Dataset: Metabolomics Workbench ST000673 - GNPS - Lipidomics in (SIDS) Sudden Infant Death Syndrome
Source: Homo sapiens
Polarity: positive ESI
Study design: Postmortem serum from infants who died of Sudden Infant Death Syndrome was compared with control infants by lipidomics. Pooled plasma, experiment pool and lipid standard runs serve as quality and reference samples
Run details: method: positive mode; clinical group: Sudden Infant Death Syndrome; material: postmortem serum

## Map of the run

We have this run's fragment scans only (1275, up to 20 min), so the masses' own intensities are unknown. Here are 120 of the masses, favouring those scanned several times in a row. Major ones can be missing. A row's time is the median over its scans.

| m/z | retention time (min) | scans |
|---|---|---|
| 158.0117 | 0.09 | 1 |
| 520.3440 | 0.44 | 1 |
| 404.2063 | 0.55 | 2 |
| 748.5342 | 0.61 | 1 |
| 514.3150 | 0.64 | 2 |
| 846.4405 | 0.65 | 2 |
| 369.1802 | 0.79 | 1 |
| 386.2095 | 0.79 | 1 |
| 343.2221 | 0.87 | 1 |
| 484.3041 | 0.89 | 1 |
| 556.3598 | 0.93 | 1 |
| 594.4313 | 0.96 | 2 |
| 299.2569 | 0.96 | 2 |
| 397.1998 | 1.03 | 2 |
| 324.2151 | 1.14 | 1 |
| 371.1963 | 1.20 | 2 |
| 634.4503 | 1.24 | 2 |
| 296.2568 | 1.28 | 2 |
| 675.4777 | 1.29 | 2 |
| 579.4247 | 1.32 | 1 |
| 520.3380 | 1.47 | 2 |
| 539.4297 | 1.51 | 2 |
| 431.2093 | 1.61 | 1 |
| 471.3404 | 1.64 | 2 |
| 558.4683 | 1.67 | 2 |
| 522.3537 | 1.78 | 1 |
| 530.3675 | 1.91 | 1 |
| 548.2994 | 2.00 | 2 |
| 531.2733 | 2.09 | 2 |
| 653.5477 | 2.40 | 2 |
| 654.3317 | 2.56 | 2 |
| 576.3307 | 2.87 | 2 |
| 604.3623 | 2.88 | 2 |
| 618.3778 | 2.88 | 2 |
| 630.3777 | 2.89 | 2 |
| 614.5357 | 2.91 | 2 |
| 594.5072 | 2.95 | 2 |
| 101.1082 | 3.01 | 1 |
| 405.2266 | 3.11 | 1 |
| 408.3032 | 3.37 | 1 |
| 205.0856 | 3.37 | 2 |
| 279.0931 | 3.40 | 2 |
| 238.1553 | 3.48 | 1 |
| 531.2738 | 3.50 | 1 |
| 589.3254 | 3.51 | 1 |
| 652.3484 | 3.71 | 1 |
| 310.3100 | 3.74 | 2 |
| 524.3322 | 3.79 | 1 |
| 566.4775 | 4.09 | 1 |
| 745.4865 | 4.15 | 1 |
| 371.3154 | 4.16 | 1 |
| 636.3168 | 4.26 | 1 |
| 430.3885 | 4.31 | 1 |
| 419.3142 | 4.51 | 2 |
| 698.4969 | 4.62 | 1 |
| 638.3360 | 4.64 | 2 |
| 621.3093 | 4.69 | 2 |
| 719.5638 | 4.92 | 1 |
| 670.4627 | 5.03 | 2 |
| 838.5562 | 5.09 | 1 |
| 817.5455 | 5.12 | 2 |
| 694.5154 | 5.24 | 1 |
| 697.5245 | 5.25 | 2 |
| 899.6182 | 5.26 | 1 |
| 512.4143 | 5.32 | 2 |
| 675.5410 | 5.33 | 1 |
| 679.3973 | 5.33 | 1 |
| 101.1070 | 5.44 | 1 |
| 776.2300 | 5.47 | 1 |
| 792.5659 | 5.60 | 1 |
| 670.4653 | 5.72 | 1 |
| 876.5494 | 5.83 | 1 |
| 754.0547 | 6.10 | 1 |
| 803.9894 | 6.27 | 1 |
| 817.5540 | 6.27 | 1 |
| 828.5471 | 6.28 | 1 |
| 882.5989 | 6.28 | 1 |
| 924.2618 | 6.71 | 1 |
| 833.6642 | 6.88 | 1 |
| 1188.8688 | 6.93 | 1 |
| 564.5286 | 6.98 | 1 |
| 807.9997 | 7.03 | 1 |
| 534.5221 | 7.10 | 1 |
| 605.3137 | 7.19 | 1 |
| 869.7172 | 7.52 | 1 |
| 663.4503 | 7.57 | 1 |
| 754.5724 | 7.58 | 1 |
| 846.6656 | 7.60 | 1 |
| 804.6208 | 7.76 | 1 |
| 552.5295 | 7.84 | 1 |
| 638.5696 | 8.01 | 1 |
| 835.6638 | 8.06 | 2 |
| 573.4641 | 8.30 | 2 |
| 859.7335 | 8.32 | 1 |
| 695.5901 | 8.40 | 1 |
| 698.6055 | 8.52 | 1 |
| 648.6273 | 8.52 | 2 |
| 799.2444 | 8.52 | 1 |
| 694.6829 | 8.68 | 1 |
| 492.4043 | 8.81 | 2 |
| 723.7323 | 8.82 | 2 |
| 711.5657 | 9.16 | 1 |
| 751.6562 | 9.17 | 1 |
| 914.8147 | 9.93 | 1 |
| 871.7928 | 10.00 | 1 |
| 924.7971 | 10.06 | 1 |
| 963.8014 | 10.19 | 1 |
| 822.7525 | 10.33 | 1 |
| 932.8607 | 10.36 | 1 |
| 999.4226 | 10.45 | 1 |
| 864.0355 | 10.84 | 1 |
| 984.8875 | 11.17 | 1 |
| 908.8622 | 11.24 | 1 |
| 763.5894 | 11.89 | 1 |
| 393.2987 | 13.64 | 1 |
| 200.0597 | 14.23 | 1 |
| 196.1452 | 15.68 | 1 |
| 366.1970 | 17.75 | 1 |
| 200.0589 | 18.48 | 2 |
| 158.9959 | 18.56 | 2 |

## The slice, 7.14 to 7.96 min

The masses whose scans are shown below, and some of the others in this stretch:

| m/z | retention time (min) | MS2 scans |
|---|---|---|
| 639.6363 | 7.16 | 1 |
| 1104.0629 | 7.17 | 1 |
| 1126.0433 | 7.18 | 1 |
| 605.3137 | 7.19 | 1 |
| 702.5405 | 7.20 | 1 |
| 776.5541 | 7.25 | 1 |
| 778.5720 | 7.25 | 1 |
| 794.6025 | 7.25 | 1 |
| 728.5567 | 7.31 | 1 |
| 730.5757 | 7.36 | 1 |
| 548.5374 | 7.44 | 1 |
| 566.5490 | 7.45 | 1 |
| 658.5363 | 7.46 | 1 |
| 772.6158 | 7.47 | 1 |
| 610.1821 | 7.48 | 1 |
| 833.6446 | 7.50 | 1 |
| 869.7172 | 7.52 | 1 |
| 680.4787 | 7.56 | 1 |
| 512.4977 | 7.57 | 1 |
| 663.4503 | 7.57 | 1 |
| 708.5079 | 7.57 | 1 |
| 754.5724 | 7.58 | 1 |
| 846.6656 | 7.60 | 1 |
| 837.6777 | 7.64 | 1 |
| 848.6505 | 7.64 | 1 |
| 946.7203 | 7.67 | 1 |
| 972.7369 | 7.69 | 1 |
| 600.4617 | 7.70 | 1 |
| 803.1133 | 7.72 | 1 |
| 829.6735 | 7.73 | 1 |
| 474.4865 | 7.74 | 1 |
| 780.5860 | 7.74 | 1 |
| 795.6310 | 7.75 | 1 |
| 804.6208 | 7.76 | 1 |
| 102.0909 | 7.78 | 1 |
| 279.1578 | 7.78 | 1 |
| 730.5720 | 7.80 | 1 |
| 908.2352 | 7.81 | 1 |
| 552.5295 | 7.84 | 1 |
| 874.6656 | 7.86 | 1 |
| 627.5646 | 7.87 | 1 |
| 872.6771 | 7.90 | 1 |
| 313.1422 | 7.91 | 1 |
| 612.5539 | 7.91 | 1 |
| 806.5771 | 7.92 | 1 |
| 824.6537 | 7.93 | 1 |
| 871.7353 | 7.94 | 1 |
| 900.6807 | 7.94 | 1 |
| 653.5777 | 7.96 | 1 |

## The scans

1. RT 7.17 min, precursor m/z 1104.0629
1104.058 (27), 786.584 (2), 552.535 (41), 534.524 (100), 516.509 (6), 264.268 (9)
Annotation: Tentative composition C70H139N2O6+. Some main peaks are unassigned, so the spectrum may be mixed.

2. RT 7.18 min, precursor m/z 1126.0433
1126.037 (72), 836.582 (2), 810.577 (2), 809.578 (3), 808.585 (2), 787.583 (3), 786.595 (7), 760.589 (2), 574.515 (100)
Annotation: Tentative composition C70H138N2NaO6+. Another ion of the same compound would help confirm this. Some main peaks are unassigned, so the spectrum may be mixed.

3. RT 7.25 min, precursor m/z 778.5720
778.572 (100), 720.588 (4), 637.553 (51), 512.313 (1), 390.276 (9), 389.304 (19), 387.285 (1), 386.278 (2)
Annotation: The ion is C45H81NO7P+.

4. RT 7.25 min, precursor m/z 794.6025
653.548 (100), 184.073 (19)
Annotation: Tentatively the lipid PC O-38:5 (C46H84NO7P, [M+H]+).
Peak assignments: 184.073 = C5H15NO4P+

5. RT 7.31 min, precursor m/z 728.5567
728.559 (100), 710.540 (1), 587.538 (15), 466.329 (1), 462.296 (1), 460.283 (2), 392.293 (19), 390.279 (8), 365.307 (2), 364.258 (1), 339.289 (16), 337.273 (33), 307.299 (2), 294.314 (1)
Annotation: Tentatively the lipid PE O-36:3 (C41H78NO7P, [M+H]+).
Peak assignments: 307.299 = C21H39O+; 337.273 = C21H37O3+; 339.289 = C21H39O3+; 365.307 = C23H41O3+; 460.283 = C23H43NO6P+; 587.538 = C39H71O3+; 728.559 = C41H79NO7P+ (precursor)

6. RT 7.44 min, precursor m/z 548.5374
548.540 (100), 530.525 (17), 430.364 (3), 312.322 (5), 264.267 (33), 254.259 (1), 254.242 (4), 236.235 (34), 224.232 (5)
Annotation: The ion is C36H70NO2+. Another ion of the same compound would help confirm this.

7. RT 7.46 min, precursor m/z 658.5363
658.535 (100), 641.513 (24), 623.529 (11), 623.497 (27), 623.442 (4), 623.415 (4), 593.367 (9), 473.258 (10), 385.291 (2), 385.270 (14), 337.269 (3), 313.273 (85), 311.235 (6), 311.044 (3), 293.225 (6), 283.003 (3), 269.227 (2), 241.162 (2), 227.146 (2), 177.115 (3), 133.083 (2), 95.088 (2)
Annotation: Candidate ion formulas, none certain: C39H73NNaO5+ 0.75; C36H72N3O7+ 0.25. Top candidate: [M+Na]+ of C39H73NO5. Assuming C39H73NNaO5+: peaks explained: 641.513 C39H70NaO5+, 385.270 C23H38NaO3+, 313.273 C19H37O3+, 311.235 C20H32NaO+. Losses from the precursor: NH3 to 641.513.

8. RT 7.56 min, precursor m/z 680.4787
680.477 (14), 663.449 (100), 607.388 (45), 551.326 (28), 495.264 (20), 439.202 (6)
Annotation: Likely Tris(2,4-di-tert-butylphenyl)phosphate, CC(C)(C)c1ccc(OP(=O)(Oc2ccc(C(C)(C)C)cc2C(C)(C)C)Oc2ccc(C(C)(C)C)cc2C(C)(C)C)c(C(C)(C)C)c1 (C42H63O4P, [M+NH4]+). Class: Organic phosphoric acids and derivatives.
Peak assignments: 439.202 = C26H32O4P+; 495.264 = C30H40O4P+; 551.326 = C34H48O4P+; 607.388 = C38H56O4P+; 663.449 = C42H64O4P+; 680.477 = C42H67NO4P+ (precursor)
Structure candidates for C42H63O4P [M+NH4]+, most likely first: Tris(2,4-di-tert-butylphenyl)phosphate, CC(C)(C)c1ccc(OP(=O)(Oc2ccc(C(C)(C)C)cc2C(C)(C)C)Oc2ccc(C(C)(C)C)cc2C(C)(C)C)c(C(C)(C)C)c1 0.73; tris(3,5-ditert-butylphenyl) phosphate, CC(C)(C)c1cc(OP(=O)(Oc2cc(C(C)(C)C)cc(C(C)(C)C)c2)Oc2cc(C(C)(C)C)cc(C(C)(C)C)c2)cc(C(C)(C)C)c1 0.04; other 0.23

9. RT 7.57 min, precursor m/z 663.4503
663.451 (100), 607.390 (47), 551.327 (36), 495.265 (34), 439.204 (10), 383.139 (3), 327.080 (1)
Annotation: Elutes with scan 8, and together they fit one molecule, C42H63O4P, as [M+NH4]+ there and [M+H]+ here. Tris(2,4-di-tert-butylphenyl)phosphate, C42H63O4P, [M+H]+, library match (level 2). SMILES c1(OP(=O)(Oc2ccc(C(C)(C)C)cc2C(C)(C)C)Oc2ccc(C(C)(C)C)cc2C(C)(C)C)ccc(C(C)(C)C)cc1C(C)(C)C.
Peak assignments: 383.139 = C22H24O4P+; 439.204 = C26H32O4P+; 495.265 = C30H40O4P+; 551.327 = C34H48O4P+; 607.390 = C38H56O4P+; 663.451 = C42H64O4P+ (precursor)

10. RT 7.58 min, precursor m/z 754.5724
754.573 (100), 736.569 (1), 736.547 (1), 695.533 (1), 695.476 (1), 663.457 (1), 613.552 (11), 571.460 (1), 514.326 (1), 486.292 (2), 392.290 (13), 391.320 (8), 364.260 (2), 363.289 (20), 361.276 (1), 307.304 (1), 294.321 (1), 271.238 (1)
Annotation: Tentatively the lipid PE O-38:4 (C43H80NO7P, [M+H]+).
Peak assignments: 363.289 = C23H39O3+; 364.260 = C18H39NO4P+; 391.320 = C25H43O3+; 392.290 = C20H43NO4P+; 613.552 = C41H73O3+; 754.573 = C43H81NO7P+ (precursor)

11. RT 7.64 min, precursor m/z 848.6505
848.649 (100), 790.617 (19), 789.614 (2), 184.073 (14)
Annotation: Tentative composition C50H91NO7P+. Another ion of the same compound would help confirm this.

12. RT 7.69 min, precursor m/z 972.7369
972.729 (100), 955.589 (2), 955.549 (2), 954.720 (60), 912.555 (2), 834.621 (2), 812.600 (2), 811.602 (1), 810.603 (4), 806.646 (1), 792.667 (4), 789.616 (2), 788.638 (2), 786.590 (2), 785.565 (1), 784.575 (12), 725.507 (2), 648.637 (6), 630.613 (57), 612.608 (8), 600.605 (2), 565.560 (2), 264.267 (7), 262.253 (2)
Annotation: Tentatively the lipid Hex2Cer 42:2;O2 (C54H101NO13, [M+H]+).
Peak assignments: 264.267 = C18H34N+; 612.608 = C42H78NO+; 784.575 = C40H82NO13+; 786.590 = C40H84NO13+; 792.667 = C48H90NO7+; 810.603 = C46H84NO10+; 954.720 = C54H100NO12+; 972.729 = C54H102NO13+ (precursor)

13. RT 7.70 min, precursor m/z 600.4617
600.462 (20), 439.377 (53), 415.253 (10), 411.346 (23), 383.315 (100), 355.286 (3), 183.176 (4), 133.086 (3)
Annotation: Candidate ion formulas, none certain: C37H62NO5+ 0.78. Top candidate: [M+NH4]+ of C37H58O5. Assuming C37H62NO5+: peaks explained: 439.377 C27H51O4+, 411.346 C25H47O4+, 383.315 C23H43O4+, 183.176 C12H23O+.

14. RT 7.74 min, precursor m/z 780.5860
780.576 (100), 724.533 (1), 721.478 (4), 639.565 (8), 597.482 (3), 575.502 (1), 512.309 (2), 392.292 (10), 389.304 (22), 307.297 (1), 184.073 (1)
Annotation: Tentatively the lipid PE O-40:5 (C45H82NO7P, [M+H]+).
Peak assignments: 389.304 = C25H41O3+; 597.482 = C32H70O7P+

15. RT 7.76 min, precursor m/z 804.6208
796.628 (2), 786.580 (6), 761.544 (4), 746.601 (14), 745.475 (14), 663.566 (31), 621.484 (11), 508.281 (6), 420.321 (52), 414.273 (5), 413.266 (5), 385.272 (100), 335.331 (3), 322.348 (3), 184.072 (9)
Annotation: Tentative composition C46H88NNaO6P+. Another ion of the same compound would help confirm this.
Peak assignments: 414.273 = C20H42NNaO4P+; 508.281 = C25H44NNaO6P+; 746.601 = C46H83O5P+•

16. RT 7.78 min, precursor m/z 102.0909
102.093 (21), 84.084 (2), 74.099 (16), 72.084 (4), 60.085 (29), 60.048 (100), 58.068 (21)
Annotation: Tentative composition C5H12NO+.

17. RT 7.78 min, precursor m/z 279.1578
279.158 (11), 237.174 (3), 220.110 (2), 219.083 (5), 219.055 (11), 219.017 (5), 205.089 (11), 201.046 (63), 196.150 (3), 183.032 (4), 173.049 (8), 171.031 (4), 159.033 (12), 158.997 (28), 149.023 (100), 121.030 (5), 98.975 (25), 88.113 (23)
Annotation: Reads as calcium adduct ion (CaC10H27N2O4+).

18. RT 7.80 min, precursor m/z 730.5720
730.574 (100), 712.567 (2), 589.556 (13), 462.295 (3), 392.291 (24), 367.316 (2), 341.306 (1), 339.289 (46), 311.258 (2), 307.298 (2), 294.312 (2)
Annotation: Tentatively the lipid PE O-36:2 (C41H80NO7P, [M+H]+).
Peak assignments: 307.298 = C21H39O+; 311.258 = C19H35O3+; 339.289 = C21H39O3+; 392.291 = C20H43NO4P+; 462.295 = C23H45NO6P+; 589.556 = C39H73O3+; 712.567 = C41H79NO6P+; 730.574 = C41H81NO7P+ (precursor)

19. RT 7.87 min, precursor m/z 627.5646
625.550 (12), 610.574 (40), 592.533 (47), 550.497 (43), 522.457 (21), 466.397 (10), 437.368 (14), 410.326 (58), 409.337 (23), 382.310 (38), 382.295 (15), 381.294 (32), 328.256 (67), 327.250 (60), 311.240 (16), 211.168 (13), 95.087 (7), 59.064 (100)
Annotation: The ion is C37H75N2O5+. Another ion of the same compound would help confirm this.

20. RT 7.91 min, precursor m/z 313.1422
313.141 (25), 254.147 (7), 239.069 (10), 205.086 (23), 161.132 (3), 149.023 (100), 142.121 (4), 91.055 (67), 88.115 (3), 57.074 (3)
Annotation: [M+H]+ of C19H20O4; probably Benzyl butyl phthalate, CCCCOC(=O)c1ccccc1C(=O)OCc1ccccc1 or a near isomer.
Peak assignments: 91.055 = C7H7+; 149.023 = C8H5O3+; 205.086 = C12H13O3+; 239.069 = C15H11O3+; 313.141 = C19H21O4+ (precursor)
Structure candidates for C19H20O4 [M+H]+, most likely first: Benzyl butyl phthalate, CCCCOC(=O)c1ccccc1C(=O)OCc1ccccc1 0.45; other 0.55

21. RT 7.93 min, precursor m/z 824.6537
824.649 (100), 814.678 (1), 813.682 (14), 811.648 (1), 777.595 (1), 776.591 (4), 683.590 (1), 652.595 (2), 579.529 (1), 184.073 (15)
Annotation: Lipid: PC O-40:4 (C48H90NO7P, [M+H]+).
Peak assignments: 184.073 = C5H15NO4P+; 776.591 = C46H83NO6P+; 824.649 = C48H91NO7P+ (precursor)

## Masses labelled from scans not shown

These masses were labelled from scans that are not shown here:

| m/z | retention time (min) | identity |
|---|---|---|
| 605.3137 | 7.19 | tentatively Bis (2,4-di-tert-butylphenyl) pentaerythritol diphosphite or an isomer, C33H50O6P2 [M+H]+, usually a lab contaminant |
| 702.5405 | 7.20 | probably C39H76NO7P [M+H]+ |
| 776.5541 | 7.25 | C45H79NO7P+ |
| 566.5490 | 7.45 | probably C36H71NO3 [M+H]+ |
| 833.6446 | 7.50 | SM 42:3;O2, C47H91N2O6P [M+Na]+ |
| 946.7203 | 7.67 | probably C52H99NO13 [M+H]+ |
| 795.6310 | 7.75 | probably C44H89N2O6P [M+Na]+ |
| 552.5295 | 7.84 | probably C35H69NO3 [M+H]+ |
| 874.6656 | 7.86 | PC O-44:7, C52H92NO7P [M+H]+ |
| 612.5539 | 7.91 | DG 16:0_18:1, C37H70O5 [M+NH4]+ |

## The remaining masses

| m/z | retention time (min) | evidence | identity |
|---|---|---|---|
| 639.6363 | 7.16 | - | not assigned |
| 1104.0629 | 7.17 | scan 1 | tentatively C70H139N2O6+ (the spectrum may be mixed) |
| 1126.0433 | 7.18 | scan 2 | tentatively C70H138N2NaO6+ (the spectrum may be mixed) |
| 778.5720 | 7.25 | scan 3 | probably C45H81NO7P+ |
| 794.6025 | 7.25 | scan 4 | tentatively PC O-38:5, C46H84NO7P [M+H]+ |
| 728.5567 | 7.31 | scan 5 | tentatively PE O-36:3, C41H78NO7P [M+H]+ |
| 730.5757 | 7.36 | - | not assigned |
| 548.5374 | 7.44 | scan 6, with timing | probably [M+H-H2O]+ of the molecule that gives 566.5490 (C36H71NO3) |
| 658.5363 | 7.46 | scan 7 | not assigned |
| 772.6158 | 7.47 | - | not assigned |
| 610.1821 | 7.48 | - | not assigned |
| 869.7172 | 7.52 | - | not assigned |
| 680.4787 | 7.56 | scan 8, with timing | probably [M+NH4]+ of the molecule that gives 663.4503 (putatively Tris(2,4-di-tert-butylphenyl)phosphate), usually a lab contaminant |
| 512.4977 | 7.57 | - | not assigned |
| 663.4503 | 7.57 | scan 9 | putatively Tris(2,4-di-tert-butylphenyl)phosphate, C42H63O4P [M+H]+, usually a lab contaminant |
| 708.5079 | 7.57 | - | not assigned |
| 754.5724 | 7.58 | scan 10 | tentatively PE O-38:4, C43H80NO7P [M+H]+ |
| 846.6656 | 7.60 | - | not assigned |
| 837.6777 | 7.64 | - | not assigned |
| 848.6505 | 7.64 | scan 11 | tentatively C50H91NO7P+ |
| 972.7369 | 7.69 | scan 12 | tentatively Hex2Cer 42:2;O2, C54H101NO13 [M+H]+ |
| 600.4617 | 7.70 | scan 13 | not assigned |
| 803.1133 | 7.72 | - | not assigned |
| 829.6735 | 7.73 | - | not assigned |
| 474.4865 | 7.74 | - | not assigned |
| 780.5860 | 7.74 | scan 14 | tentatively PE O-40:5, C45H82NO7P [M+H]+ |
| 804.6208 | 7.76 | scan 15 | tentatively C46H88NNaO6P+ |
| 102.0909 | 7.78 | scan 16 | tentatively C5H12NO+ |
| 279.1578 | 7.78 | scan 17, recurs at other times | probably a calcium adduct ion (perhaps background, or a peak's tail) |
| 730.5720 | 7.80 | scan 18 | tentatively PE O-36:2, C41H80NO7P [M+H]+ |
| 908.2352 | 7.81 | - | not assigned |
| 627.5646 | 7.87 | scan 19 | probably C37H75N2O5+ |
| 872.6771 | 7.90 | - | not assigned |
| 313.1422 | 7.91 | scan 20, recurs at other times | likely Benzyl butyl phthalate or an isomer, C19H20O4 [M+H]+, usually a lab contaminant (perhaps background, or a peak's tail) |
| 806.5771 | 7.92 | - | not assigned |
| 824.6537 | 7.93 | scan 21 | PC O-40:4, C48H90NO7P [M+H]+ |
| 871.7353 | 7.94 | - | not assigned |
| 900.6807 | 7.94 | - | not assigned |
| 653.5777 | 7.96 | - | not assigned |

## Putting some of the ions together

- At 7.45 min, 2 masses probably come from one molecule, C36H71NO3: 566.5490 [M+H]+ and 548.5374 [M+H-H2O]+.
- At 7.57 min, 2 masses probably come from one molecule, putatively Tris(2,4-di-tert-butylphenyl)phosphate (C42H63O4P), usually a lab contaminant: 663.4503 [M+H]+ and 680.4787 [M+NH4]+.